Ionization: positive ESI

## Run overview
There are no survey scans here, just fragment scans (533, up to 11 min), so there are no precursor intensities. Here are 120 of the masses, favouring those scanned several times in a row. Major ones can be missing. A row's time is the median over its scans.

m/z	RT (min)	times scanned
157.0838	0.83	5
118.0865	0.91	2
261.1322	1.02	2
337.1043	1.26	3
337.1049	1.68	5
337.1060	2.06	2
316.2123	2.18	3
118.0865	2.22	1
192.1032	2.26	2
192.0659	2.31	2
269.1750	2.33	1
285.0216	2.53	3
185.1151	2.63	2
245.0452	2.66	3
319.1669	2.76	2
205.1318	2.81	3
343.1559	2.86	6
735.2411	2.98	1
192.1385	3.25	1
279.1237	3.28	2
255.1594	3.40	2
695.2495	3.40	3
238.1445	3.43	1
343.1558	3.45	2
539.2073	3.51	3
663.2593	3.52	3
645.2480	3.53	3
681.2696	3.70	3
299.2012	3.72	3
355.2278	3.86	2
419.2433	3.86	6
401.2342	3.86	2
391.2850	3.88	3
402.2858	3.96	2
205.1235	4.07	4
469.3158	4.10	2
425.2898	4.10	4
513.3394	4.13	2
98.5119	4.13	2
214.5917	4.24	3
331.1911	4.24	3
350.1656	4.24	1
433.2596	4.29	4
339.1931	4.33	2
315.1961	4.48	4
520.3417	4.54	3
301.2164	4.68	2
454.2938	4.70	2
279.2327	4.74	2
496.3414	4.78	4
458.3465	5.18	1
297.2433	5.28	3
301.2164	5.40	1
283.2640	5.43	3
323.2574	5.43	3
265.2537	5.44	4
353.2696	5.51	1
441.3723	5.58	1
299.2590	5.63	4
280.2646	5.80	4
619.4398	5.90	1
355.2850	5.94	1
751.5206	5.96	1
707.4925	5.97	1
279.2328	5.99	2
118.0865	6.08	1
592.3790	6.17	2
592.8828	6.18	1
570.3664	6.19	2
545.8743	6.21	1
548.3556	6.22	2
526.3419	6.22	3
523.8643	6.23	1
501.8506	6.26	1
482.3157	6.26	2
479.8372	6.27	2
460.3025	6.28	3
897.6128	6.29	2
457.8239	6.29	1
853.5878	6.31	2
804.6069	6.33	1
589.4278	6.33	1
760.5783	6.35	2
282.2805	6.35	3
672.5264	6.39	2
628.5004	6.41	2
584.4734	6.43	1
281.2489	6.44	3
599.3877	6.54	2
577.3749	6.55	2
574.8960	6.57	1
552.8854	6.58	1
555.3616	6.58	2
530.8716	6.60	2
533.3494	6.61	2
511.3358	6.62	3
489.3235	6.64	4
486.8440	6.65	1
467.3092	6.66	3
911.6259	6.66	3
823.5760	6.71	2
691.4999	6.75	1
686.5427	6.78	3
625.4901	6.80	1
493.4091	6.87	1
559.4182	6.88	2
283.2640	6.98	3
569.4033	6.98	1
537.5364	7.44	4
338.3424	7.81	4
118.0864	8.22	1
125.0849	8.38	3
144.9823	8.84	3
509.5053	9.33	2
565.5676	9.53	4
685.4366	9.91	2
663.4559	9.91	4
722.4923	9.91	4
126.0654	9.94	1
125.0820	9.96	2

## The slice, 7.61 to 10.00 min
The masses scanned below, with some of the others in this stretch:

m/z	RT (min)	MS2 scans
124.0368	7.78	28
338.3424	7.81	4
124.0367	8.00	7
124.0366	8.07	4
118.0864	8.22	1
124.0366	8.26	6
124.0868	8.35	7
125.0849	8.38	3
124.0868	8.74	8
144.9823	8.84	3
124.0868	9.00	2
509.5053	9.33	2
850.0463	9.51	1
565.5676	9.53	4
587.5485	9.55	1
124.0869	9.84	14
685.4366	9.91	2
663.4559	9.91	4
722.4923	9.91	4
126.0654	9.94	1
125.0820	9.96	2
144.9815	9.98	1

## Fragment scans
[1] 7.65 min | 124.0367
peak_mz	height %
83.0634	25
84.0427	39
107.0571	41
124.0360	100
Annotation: Best ion formula, uncertain: C4H7NNaO2+. A better scan would help confirm this.

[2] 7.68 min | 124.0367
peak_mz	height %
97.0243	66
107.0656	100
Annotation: Best ion formula, uncertain: C4H7NNaO2+. A better scan would help confirm this.

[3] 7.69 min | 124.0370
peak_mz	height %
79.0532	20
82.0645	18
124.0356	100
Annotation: Best ion formula, uncertain: C4H7NNaO2+. A better scan would help confirm this.

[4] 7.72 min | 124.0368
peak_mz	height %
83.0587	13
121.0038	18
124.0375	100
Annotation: Best ion formula, uncertain: C4H7NNaO2+. A better scan would help confirm this.

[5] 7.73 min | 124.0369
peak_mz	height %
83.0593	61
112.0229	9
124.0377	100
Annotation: Best ion formula, uncertain: C4H7NNaO2+. A better scan would help confirm this.

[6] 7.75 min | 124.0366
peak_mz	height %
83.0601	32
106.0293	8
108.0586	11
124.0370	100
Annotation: Best ion formula, uncertain: C4H7NNaO2+. A better scan would help confirm this.

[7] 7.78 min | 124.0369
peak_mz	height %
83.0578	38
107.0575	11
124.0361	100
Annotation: Best ion formula, uncertain: C4H7NNaO2+. A better scan would help confirm this.

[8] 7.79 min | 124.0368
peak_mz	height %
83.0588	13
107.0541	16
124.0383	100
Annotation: Best ion formula, uncertain: C4H7NNaO2+. A better scan would help confirm this.

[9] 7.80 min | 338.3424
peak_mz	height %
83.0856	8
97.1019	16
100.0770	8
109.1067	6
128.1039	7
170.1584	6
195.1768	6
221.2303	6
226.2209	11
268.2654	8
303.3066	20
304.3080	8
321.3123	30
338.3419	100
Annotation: The ion is C22H44NO+. A better scan would help confirm this.

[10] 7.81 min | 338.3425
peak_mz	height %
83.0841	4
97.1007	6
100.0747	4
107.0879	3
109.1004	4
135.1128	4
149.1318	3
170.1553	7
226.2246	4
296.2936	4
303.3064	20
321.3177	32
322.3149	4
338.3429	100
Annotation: Best ion formula, uncertain: C22H44NO+. A better scan would help confirm this.

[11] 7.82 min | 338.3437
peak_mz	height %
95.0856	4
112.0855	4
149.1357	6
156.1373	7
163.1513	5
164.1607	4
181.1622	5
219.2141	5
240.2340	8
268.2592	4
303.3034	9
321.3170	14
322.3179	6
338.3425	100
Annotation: Best ion formula, uncertain: C22H44NO+.

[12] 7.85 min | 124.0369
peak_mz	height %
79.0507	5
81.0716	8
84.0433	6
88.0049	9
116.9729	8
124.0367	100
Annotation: Best ion formula, uncertain: C4H7NNaO2+. A better scan would help confirm this.

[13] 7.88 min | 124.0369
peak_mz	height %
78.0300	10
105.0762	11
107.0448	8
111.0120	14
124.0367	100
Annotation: Best ion formula, uncertain: C4H7NNaO2+.

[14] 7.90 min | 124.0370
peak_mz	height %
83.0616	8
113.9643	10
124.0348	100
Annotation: Best ion formula, uncertain: C4H7NNaO2+. A better scan would help confirm this.

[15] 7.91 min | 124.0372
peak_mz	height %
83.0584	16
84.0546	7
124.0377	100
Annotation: Best ion formula, uncertain: C4H7NNaO2+. A better scan would help confirm this.

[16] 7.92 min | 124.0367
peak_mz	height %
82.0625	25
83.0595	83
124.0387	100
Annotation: Best ion formula, uncertain: C4H7NNaO2+. A better scan would help confirm this.

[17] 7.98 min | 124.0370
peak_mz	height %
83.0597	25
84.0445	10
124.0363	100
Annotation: Best ion formula, uncertain: C4H7NNaO2+. A better scan would help confirm this.

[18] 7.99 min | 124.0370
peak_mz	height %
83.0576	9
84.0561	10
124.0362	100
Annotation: Best ion formula, uncertain: C4H7NNaO2+. A better scan would help confirm this.

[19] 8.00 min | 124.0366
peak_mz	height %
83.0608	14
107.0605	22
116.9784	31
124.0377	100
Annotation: Best ion formula, uncertain: C4H7NNaO2+. A better scan would help confirm this.

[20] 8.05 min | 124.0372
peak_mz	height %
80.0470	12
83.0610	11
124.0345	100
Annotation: Best ion formula, uncertain: C4H7NNaO2+. A better scan would help confirm this. (p = 0.62).
Peak formulas, by exact mass:
80.0470 C3H7NNa+ (CO2 lost)

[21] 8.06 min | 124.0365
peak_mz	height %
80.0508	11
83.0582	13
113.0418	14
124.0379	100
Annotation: Best ion formula, uncertain: C4H7NNaO2+. A better scan would help confirm this.

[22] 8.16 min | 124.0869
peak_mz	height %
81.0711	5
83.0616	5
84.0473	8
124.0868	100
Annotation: The ion is C6H10N3+. A better scan would help confirm this.

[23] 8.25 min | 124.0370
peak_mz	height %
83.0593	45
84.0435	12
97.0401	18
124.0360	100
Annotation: Best ion formula, uncertain: C4H7NNaO2+.

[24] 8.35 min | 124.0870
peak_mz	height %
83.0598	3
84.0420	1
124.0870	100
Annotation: The ion is C6H10N3+. A better scan would help confirm this. (p = 0.98).
Peak formulas, by exact mass:
83.0598 C4H7N2+ (C2H3N lost)
124.0870 C6H10N3+ precursor

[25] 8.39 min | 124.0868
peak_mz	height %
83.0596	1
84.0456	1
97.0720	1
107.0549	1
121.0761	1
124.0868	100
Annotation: The ion is C6H10N3+.

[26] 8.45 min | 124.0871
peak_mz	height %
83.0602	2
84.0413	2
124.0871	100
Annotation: The ion is C6H10N3+. A better scan would help confirm this. (p = 0.98).
Peak formulas, by exact mass:
83.0602 C4H7N2+ (C2H3N lost)
124.0871 C6H10N3+ precursor

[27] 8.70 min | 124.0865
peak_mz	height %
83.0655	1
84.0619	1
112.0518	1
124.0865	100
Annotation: Best ion formula, uncertain: C6H10N3+.

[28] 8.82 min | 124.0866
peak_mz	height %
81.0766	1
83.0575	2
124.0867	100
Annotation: The ion is C6H10N3+. A better scan would help confirm this.

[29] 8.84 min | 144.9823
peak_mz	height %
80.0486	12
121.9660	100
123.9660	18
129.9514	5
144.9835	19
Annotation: Best ion formula, uncertain: C5H2N2NaS+. A better scan would help confirm this. Much of the strong signal is not assigned to this ion.

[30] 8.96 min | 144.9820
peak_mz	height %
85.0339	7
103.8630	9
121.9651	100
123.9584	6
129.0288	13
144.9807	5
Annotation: Best ion formula, uncertain: C2H7ClO3P+. Much of the strong signal is not assigned to this ion.

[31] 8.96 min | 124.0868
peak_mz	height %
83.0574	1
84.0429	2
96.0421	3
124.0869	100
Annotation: Best ion formula, uncertain: C6H10N3+.

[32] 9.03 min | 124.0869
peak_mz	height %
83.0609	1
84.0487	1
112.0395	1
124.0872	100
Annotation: The ion is C6H10N3+.

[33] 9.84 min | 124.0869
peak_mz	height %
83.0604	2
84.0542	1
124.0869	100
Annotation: The ion is C6H10N3+. (p = 1.00).
Peak formulas, by exact mass:
83.0604 C4H7N2+ (C2H3N lost)
124.0869 C6H10N3+ precursor

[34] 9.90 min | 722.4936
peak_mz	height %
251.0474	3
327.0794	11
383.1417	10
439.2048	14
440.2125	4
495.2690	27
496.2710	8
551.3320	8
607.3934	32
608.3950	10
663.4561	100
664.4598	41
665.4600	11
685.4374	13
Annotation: Best ion formula, uncertain: C44H69NO5P+. (p = 0.58).
Peak formulas, by exact mass:
439.2048 C26H32O4P+
663.4561 C42H64O4P+ (C2H5NO lost)

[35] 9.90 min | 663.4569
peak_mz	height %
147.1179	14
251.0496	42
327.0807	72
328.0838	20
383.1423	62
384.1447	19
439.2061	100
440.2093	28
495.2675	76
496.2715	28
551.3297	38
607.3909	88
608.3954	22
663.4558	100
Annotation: [M+H]+ of C42H63O4P, probably Tris(2,4-di-tert-butylphenyl)phosphate, CC(C)(C)c1ccc(OP(=O)(Oc2ccc(C(C)(C)C)cc2C(C)(C)C)Oc2ccc(C(C)(C)C)cc2C(C)(C)C)c(C(C)(C)C)c1. (p = 0.81). Likely class: Organic phosphoric acids and derivatives.
Candidates for C42H63O4P [M+H]+, with the chance of each:
Tris(2,4-di-tert-butylphenyl)phosphate, CC(C)(C)c1ccc(OP(=O)(Oc2ccc(C(C)(C)C)cc2C(C)(C)C)Oc2ccc(C(C)(C)C)cc2C(C)(C)C)c(C(C)(C)C)c1 81%
other 19%
Peak formulas, by exact mass:
383.1423 C22H24O4P+
495.2675 C30H40O4P+
551.3297 C34H48O4P+
607.3909 C38H56O4P+ (C4H8 lost)
663.4558 C42H64O4P+ precursor

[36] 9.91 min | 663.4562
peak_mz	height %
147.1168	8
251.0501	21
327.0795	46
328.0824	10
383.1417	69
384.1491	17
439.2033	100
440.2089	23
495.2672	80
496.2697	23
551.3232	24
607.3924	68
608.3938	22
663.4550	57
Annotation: [M+H]+ of C42H63O4P. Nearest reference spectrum Tris(2,4-di-tert-butylphenyl)phosphate, CC(C)(C)c1ccc(OP(=O)(Oc2ccc(C(C)(C)C)cc2C(C)(C)C)Oc2ccc(C(C)(C)C)cc2C(C)(C)C)c(C(C)(C)C)c1; the fit is partial, so an isomer is as likely. Belongs to Organic phosphoric acids and derivatives.
Peak formulas, by exact mass:
383.1417 C22H24O4P+
384.1491 C22H25O4P+•
439.2033 C26H32O4P+
495.2672 C30H40O4P+
607.3924 C38H56O4P+ (C4H8 lost)
663.4550 C42H64O4P+ precursor

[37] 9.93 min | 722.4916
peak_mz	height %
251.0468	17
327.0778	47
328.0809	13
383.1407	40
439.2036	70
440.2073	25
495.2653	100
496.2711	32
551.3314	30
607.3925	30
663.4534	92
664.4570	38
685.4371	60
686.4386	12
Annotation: Best ion formula, uncertain: C44H69NO5P+. (p = 0.58).
Peak formulas, by exact mass:
251.0468 C12H12O4P+
439.2036 C26H32O4P+
495.2653 C30H40O4P+
551.3314 C34H48O4P+
607.3925 C38H56O4P+
663.4534 C42H64O4P+ (C2H5NO lost)

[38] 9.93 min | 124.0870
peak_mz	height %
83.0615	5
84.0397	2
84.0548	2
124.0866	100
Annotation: Best ion formula, uncertain: C6H10N3+. A better scan would help confirm this.

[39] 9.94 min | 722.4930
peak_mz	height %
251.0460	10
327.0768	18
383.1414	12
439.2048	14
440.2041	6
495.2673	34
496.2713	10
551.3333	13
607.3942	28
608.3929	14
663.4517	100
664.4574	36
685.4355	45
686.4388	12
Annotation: Best ion formula, uncertain: C44H69NO5P+. (p = 0.58).
Peak formulas, by exact mass:
251.0460 C12H12O4P+
327.0768 C18H16O4P+
439.2048 C26H32O4P+
495.2673 C30H40O4P+
663.4517 C42H64O4P+ (C2H5NO lost)

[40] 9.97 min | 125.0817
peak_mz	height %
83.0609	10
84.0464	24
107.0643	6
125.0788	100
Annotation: Likely formula C5H8N4 ([M+H]+, ion C5H9N4+).

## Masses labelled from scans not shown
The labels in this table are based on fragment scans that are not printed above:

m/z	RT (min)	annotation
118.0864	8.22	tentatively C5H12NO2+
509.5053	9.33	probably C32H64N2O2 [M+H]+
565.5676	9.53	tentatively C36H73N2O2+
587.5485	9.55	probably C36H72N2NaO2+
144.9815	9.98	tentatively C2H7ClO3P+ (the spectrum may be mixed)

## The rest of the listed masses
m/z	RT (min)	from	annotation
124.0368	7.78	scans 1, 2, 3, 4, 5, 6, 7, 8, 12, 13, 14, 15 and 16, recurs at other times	tentatively C4H7NNaO2+ (perhaps background, or a peak's tail)
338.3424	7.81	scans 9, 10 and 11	probably C22H44NO+
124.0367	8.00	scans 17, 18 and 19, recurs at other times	tentatively C4H7NNaO2+ (perhaps background, or a peak's tail)
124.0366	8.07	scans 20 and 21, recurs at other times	tentatively C4H7NNaO2+ (perhaps background, or a peak's tail)
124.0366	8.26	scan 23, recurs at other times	tentatively C4H7NNaO2+ (perhaps background, or a peak's tail)
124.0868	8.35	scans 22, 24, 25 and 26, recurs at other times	probably C6H10N3+ (perhaps background, or a peak's tail)
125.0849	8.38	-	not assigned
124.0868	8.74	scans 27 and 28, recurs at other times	tentatively C6H10N3+ (perhaps background, or a peak's tail)
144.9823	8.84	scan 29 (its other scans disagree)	tentatively C5H2N2NaS+ (the spectrum may be mixed)
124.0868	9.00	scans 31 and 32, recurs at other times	tentatively C6H10N3+ (perhaps background, or a peak's tail)
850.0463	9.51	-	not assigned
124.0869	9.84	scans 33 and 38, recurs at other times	C6H10N3+ (perhaps background, or a peak's tail)
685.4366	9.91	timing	probably [M+Na]+ of the molecule that gives 663.4559 (likely Tris(2,4-di-tert-butylphenyl)phosphate), usually a lab contaminant
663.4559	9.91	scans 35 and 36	likely Tris(2,4-di-tert-butylphenyl)phosphate, C42H63O4P [M+H]+, usually a lab contaminant
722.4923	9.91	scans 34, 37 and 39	tentatively C44H69NO5P+
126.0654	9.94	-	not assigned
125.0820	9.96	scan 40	probably C5H8N4 [M+H]+

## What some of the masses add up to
- At 9.91 min, 2 masses probably come from one molecule, likely Tris(2,4-di-tert-butylphenyl)phosphate (C42H63O4P), usually a lab contaminant: 663.4559 [M+H]+ and 685.4366 [M+Na]+.